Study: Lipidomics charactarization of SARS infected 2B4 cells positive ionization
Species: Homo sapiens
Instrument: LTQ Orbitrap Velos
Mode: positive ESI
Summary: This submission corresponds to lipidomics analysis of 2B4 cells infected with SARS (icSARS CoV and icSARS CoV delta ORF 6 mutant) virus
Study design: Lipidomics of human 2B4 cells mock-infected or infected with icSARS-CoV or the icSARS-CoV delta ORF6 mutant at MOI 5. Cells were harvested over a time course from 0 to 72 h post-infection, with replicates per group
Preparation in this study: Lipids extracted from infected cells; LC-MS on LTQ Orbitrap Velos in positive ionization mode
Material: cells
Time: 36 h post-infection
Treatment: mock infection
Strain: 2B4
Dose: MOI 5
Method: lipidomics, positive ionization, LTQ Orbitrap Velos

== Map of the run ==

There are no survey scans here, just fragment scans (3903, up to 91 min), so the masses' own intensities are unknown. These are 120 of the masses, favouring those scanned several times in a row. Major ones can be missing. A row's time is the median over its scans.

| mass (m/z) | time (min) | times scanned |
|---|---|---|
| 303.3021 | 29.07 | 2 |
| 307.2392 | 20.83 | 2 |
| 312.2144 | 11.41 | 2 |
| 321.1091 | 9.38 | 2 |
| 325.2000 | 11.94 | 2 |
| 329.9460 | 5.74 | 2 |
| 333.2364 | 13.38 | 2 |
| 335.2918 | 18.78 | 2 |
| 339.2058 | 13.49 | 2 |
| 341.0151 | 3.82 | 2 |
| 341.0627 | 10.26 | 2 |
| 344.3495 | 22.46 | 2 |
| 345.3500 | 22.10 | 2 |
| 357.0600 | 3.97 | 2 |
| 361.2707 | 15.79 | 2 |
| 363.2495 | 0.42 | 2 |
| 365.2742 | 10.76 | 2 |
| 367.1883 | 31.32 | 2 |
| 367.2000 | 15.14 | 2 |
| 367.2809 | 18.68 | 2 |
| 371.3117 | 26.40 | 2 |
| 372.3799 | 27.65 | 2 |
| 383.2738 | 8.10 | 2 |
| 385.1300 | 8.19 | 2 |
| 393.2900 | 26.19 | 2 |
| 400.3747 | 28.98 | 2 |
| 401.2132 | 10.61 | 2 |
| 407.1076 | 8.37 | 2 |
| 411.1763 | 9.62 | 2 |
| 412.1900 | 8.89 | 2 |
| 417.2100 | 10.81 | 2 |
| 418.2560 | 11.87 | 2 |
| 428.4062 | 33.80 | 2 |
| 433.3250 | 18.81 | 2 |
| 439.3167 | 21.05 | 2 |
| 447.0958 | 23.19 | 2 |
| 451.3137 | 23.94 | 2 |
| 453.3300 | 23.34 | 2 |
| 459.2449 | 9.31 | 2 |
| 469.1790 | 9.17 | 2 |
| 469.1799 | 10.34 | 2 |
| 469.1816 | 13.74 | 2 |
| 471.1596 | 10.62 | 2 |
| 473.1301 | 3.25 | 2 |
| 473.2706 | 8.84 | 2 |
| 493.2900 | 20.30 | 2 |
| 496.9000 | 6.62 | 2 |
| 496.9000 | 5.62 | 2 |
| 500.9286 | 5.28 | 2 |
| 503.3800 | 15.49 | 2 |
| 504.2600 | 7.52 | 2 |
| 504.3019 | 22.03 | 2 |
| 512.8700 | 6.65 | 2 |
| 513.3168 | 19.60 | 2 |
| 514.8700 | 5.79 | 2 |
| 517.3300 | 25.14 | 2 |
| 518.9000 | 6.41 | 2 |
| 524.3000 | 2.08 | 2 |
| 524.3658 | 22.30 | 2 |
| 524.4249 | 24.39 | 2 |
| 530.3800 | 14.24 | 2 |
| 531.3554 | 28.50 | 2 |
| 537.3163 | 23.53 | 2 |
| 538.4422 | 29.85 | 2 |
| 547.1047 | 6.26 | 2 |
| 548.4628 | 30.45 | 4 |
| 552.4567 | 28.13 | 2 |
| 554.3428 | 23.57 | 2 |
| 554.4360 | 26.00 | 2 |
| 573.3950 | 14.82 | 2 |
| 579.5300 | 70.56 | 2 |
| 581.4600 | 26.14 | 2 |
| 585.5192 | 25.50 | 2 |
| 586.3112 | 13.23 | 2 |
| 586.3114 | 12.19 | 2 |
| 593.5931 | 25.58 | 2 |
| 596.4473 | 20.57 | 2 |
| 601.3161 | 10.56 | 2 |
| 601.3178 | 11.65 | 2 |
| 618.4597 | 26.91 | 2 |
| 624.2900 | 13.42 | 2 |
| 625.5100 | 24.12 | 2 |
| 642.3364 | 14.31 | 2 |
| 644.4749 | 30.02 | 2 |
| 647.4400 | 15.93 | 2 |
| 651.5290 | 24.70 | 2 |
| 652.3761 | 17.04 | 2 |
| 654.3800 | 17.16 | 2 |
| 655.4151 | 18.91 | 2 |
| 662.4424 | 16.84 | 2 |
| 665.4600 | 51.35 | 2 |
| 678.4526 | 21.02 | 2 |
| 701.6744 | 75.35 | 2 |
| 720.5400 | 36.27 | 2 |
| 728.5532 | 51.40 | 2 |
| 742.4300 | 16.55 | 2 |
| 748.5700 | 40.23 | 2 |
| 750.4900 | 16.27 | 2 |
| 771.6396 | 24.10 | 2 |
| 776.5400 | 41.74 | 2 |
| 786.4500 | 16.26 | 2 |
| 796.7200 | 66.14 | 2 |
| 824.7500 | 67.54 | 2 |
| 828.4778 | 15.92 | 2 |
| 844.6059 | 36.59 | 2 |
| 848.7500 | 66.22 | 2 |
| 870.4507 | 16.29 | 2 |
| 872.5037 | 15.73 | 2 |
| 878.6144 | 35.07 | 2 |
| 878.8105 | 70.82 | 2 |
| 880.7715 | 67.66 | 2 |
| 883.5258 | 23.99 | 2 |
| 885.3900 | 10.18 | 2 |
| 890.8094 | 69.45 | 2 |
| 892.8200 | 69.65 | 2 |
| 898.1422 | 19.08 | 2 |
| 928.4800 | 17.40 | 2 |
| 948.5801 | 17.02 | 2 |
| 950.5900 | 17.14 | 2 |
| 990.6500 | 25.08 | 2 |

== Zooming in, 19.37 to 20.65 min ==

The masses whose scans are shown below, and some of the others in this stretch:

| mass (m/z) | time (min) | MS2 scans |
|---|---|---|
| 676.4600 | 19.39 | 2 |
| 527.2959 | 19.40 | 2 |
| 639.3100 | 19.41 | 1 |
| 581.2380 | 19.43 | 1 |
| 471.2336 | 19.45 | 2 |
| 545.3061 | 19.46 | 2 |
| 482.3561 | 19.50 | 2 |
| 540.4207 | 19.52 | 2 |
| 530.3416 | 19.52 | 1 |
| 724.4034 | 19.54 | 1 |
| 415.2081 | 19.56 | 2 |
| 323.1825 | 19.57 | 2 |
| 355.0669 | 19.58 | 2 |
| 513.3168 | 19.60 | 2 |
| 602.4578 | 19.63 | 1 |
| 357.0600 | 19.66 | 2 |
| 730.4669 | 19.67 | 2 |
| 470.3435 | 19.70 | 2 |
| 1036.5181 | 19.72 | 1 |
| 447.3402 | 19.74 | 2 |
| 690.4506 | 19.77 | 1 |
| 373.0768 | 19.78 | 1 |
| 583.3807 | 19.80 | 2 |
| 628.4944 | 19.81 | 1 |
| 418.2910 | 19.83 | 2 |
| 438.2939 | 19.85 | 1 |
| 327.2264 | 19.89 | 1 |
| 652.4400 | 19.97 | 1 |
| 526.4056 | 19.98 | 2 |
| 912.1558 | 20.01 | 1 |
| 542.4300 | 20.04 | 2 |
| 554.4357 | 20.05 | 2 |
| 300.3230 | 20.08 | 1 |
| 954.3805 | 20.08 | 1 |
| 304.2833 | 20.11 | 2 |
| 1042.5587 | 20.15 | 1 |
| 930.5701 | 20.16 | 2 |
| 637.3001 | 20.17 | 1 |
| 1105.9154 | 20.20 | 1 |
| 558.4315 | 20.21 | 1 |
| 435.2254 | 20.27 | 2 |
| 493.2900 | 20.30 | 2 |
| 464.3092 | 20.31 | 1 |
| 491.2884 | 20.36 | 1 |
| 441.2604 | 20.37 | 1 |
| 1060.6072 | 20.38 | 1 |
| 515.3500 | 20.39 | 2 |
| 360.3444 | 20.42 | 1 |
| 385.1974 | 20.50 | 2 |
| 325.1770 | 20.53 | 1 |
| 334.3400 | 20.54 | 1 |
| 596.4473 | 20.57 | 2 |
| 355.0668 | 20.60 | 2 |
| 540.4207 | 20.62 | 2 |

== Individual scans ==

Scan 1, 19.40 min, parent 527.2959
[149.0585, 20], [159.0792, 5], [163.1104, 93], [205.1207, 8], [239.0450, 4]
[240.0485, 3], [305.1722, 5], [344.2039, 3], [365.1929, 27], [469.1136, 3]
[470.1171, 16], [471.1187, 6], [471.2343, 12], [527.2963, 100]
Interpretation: Ion C31H43O7+, likely [M+H]+ of C31H42O7; structure open. (p = 0.85).
Assigned peaks: m/z 527.2963 C31H43O7+ (precursor) | m/z 471.2343 C27H35O7+ | m/z 365.1929 C20H29O6+ | m/z 305.1722 C18H25O4+ | m/z 205.1207 C13H17O2+ | m/z 163.1104 C11H15O+ | m/z 159.0792 C11H11O+ | m/z 149.0585 C9H9O2+
Ranked candidates: CC(C)(C)c1cc(CCC(=O)OCC2(COC(=O)CCc3ccc(O)c(C(C)(C)C)c3)COC2)ccc1O as [M+H]+ (in silico), p=0.17 | CC(C)(C)c1cc(CCC(=O)OCC(CO)(CO)COC(=O)CCc2ccc(O)c(C(C)(C)C)c2)ccc1O as [M+H-H2O]+, p=0.10 | other, p=0.73

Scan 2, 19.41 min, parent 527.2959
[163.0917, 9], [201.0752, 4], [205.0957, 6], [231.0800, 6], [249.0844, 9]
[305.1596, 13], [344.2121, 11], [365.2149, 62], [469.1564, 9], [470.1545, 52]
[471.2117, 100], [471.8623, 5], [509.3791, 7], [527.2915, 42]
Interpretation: Best ion formula, uncertain: C31H43O7+. A better scan would help confirm this. Some main peaks are unassigned, so the spectrum may be mixed.

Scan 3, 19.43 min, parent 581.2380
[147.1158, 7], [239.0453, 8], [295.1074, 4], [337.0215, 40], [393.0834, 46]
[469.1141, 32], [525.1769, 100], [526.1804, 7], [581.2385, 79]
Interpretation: Precursor loses C4H8 to 525.1769. Low-mass fragments fit 147.1158 C11H15+.

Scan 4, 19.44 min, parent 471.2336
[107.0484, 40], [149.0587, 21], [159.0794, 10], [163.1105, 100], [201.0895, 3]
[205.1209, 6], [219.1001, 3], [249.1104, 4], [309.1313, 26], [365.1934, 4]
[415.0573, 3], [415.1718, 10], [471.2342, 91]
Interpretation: Ion C27H35O7+, likely [M+H]+ of C27H34O7; structure open. (p = 0.76).
Assigned peaks: m/z 471.2342 C27H35O7+ (precursor) | m/z 415.1718 C23H27O7+ | m/z 309.1313 C16H21O6+ | m/z 249.1104 C14H17O4+ | m/z 205.1209 C13H17O2+ | m/z 163.1105 C11H15O+ | m/z 159.0794 C11H11O+ | m/z 149.0587 C9H9O2+ | m/z 107.0484 C7H7O+
Ranked candidates for C27H34O7 [M+H]+: CC(C)(C)c1cc(CCC(=O)OCC2(COC(=O)CCc3ccc(O)cc3)COC2)ccc1O (in silico), p=0.17 | other, p=0.83

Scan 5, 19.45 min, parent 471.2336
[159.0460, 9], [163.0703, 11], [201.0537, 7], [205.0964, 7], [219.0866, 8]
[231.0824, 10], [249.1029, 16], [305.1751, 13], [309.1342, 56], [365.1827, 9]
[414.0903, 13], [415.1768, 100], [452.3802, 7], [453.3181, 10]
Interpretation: Composition C27H35O7+; not identified further. A better scan would help confirm this.

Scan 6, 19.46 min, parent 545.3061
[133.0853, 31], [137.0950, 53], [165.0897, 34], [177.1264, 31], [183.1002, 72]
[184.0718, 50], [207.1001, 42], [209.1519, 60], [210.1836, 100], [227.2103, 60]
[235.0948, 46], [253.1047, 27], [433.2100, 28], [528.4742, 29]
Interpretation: Low-mass fragments fit 137.0950 C9H13O+, 133.0853 C6H13O3+. Commonly read as 133.0853 (polyethylene glycol unit), though other structures fit.

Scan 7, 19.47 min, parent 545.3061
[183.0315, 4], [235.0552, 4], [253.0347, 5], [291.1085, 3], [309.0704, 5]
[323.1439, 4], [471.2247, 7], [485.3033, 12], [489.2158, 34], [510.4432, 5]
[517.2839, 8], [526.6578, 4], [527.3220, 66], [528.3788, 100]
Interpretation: Best ion formula, uncertain: C31H45O8+. This ion alone may not settle the call. Some main peaks are unassigned, so the spectrum may be mixed.

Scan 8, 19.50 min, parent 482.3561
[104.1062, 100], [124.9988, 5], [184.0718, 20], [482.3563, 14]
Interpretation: Likely the lipid LPC O-16:0 (C24H52NO6P, [M+H]+). (p = 0.84).
Assigned peaks: m/z 482.3563 C24H53NO6P+ (precursor) | m/z 184.0718 C5H15NO4P+ | m/z 124.9988 C2H6O4P+ | m/z 104.1062 C5H14NO+

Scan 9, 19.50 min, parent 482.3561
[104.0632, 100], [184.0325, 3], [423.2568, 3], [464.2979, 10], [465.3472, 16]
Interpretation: Composition C24H53NO6P+; not identified further. A better scan would help confirm this.

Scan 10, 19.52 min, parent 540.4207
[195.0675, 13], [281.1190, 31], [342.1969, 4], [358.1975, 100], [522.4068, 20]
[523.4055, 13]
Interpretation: Best ion formula, uncertain: C31H58NO6+. A better scan would help confirm this.

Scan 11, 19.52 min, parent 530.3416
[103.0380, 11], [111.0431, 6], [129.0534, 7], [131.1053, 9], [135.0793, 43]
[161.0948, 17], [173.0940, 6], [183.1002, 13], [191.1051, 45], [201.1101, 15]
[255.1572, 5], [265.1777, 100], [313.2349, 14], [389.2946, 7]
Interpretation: Low-mass fragments fit 135.0793 C9H11O+, 131.1053 C7H15O2+, 129.0534 C6H9O3+, 111.0431 C6H7O2+, 103.0380 C4H7O3+. Ranked ion formulas (unconfirmed): C31H48NO6+ 0.25.

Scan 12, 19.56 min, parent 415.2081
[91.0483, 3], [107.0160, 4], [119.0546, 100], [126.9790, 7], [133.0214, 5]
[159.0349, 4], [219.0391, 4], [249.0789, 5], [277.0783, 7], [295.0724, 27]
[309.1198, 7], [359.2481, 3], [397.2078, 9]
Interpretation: Composition C24H31O6+; not identified further. A better scan would help confirm this.

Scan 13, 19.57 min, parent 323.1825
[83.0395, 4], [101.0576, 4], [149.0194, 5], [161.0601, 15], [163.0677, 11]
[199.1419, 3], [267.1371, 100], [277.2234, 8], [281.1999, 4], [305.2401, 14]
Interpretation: Best ion formula, uncertain: C18H27O5+. A better scan would help confirm this.

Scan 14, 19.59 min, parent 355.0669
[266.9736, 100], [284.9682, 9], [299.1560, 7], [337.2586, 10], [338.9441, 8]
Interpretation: Reads as inorganic or metal-containing ion. A better scan would help confirm this. (p = 0.78)

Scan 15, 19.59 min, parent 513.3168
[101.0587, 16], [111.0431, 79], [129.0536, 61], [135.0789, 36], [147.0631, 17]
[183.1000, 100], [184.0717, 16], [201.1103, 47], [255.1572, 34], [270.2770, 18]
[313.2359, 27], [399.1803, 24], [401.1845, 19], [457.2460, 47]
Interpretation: Low-mass fragments fit 129.0536 C6H9O3+, 111.0431 C6H7O2+, 101.0587 C5H9O2+.

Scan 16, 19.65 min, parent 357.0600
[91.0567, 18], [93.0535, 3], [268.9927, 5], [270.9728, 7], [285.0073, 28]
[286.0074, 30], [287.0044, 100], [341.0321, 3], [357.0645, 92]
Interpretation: Reads as inorganic or metal-containing ion. A better scan would help confirm this. (p = 0.78)

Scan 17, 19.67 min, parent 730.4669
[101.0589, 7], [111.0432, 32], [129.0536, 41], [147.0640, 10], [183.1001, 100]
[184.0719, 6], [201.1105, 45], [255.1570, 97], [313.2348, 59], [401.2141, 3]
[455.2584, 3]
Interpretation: Best ion formula, uncertain: C38H68NO12+. (p = 0.66).
Assigned peaks: m/z 313.2348 C18H33O4+ | m/z 255.1570 C14H23O4+ | m/z 201.1105 C10H17O4+ | m/z 183.1001 C10H15O3+ | m/z 147.0640 C6H11O4+ | m/z 129.0536 C6H9O3+ | m/z 111.0432 C6H7O2+ | m/z 101.0589 C5H9O2+

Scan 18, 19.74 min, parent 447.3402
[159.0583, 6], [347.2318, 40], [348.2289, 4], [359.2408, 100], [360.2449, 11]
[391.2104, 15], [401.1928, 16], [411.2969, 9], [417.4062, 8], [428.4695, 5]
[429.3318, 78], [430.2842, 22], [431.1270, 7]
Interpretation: Best ion formula, uncertain: C26H48NaO4+. A better scan would help confirm this.

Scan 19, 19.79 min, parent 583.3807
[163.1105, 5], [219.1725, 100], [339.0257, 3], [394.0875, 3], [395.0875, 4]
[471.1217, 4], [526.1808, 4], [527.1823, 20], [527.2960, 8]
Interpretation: Low-mass fragments fit 163.1105 C11H15O+. Ranked ion formulas (unconfirmed): C32H55O9+ 0.09.

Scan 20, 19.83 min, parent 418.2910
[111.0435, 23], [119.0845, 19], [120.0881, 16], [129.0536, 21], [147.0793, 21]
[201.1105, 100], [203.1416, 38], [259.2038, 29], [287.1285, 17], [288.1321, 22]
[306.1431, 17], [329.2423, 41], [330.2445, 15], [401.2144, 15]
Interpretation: Best ion formula, uncertain: C25H40NO4+. A better scan would help confirm this. (p = 0.82).
Assigned peaks: m/z 259.2038 C18H27O+ | m/z 203.1416 C14H19O+ | m/z 201.1105 C10H17O4+ | m/z 147.0793 C10H11O+ | m/z 129.0536 C6H9O3+ | m/z 119.0845 C9H11+ | m/z 111.0435 C6H7O2+

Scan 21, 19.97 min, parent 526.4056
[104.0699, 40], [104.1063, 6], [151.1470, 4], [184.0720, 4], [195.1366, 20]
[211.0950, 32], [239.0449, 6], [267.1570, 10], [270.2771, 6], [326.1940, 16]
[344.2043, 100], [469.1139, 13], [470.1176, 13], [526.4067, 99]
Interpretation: Ranked ion formulas (unconfirmed): C30H56NO6+ 0.74. Under C30H56NO6+: fragment formulas: 344.2043 C17H30NO6+, 326.1940 C17H28NO5+, 270.2771 C17H36NO+, 267.1570 C15H23O4+, 211.0950 C11H15O4+, 195.1366 C12H19O2+.

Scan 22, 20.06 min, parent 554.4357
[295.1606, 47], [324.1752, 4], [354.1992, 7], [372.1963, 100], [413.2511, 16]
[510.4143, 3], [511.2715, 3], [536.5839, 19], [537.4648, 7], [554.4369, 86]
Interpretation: Composition C32H60NO6+; not identified further. A better scan would help confirm this. Some main peaks are unassigned, so the spectrum may be mixed.

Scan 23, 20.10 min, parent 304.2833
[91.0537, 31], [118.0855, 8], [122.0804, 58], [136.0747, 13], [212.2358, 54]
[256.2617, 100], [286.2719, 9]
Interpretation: Low-mass fragments fit 122.0804 C4H12NO3+, 118.0855 C5H12NO2+, 91.0537 C7H7+. Commonly read as 91.0537 (benzyl or tropylium), though other structures fit.

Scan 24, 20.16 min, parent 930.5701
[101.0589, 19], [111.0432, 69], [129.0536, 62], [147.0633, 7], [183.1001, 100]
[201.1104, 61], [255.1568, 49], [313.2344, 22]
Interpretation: Low-mass fragments fit 129.0536 C6H9O3+, 111.0432 C6H7O2+, 101.0589 C5H9O2+.

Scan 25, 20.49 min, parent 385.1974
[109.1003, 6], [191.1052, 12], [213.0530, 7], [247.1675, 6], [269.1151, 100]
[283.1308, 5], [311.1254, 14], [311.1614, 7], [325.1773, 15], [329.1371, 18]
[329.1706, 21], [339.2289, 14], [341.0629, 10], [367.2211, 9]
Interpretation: Ion C23H29O5+, likely [M+H]+ of C23H28O5; structure open. (p = 0.73).
Assigned peaks: m/z 329.1371 C19H21O5+ | m/z 325.1773 C21H25O3+ | m/z 311.1614 C20H23O3+ | m/z 311.1254 C19H19O4+ | m/z 283.1308 C18H19O3+ | m/z 269.1151 C17H17O3+ | m/z 247.1675 C16H23O2+ | m/z 213.0530 C13H9O3+ | m/z 191.1052 C12H15O2+ | m/z 109.1003 C8H13+
Ranked candidates for C23H28O5 [M+H]+: 12-Methoxycalanolide A, CCCc1cc(=O)oc2c3c(c4c(c12)OC(C)(C)C=C4)OC(C)C(C)C3OC, p=0.14 | other, p=0.86

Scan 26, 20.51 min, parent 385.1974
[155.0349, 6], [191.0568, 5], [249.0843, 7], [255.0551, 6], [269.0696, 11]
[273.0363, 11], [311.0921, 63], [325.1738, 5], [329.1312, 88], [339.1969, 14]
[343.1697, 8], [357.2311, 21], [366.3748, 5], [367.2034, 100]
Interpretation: Best ion formula, uncertain: C23H29O5+. A better scan would help confirm this. Some main peaks are unassigned, so the spectrum may be mixed.

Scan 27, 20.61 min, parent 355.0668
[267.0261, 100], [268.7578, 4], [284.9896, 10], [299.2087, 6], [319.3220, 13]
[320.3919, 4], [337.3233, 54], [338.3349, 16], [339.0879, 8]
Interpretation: Reads as siloxane background ion. A better scan would help confirm this. (p = 0.93)

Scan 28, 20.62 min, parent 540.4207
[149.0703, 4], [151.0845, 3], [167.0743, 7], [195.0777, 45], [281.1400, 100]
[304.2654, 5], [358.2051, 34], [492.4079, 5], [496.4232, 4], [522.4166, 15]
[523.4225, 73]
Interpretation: Best ion formula, uncertain: C31H58NO6+. A better scan would help confirm this.

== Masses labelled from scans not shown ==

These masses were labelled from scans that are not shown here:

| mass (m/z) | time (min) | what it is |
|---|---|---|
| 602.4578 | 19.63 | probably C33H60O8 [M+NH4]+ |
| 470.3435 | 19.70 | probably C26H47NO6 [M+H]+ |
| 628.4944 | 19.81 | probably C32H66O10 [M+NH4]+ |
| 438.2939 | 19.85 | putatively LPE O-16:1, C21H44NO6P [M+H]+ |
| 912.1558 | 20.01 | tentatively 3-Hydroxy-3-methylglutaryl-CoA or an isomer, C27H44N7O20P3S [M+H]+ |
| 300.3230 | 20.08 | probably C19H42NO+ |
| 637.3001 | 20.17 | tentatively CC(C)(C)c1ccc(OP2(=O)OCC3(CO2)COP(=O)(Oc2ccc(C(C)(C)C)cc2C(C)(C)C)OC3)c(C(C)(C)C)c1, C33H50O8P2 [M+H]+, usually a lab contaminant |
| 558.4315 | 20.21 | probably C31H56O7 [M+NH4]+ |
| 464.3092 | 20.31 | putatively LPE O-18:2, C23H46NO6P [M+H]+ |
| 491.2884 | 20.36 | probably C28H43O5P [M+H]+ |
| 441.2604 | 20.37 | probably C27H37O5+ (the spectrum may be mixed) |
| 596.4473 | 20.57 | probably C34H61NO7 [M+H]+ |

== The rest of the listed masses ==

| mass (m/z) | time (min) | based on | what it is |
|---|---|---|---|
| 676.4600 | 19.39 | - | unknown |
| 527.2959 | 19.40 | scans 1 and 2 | probably C31H42O7 [M+H]+ |
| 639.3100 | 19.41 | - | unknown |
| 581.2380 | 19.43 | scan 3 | unknown |
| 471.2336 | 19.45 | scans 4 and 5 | probably C27H34O7 [M+H]+ |
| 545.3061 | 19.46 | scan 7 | tentatively C31H45O8+ (the spectrum may be mixed) |
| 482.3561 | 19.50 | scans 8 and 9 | likely LPC O-16:0, C24H52NO6P [M+H]+ |
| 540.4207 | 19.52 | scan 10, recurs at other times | tentatively C31H58NO6+ (perhaps background, or a peak's tail) |
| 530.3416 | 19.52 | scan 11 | unknown |
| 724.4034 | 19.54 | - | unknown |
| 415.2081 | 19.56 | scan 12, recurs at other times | probably C24H31O6+ (perhaps background, or a peak's tail) |
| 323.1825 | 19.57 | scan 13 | tentatively C18H27O5+ |
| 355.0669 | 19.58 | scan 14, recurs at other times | probably an inorganic or metal-containing ion (perhaps background, or a peak's tail) |
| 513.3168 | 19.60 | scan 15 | unknown |
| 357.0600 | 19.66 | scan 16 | probably an inorganic or metal-containing ion |
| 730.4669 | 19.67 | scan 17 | tentatively C38H68NO12+ |
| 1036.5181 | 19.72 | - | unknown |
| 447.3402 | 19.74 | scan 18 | tentatively C26H48NaO4+ |
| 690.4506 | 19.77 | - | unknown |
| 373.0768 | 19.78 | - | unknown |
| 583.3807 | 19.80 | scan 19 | unknown |
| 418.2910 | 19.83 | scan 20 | tentatively C25H40NO4+ |
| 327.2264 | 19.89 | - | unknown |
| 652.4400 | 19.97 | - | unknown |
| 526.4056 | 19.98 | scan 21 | unknown |
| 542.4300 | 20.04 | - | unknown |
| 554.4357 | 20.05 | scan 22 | probably C32H60NO6+ (the spectrum may be mixed) |
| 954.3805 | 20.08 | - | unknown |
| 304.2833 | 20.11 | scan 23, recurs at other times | unknown (perhaps background, or a peak's tail) |
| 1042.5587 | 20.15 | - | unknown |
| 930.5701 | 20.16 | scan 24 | unknown |
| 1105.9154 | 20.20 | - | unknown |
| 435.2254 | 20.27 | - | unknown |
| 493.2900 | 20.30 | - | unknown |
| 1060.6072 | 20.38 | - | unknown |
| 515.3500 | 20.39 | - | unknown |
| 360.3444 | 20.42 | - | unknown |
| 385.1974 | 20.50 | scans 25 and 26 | probably C23H28O5 [M+H]+ |
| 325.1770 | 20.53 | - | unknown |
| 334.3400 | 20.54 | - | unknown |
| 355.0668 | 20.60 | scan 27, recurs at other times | probably a siloxane background ion (perhaps background, or a peak's tail) |
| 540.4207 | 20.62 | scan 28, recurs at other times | tentatively C31H58NO6+ (perhaps background, or a peak's tail) |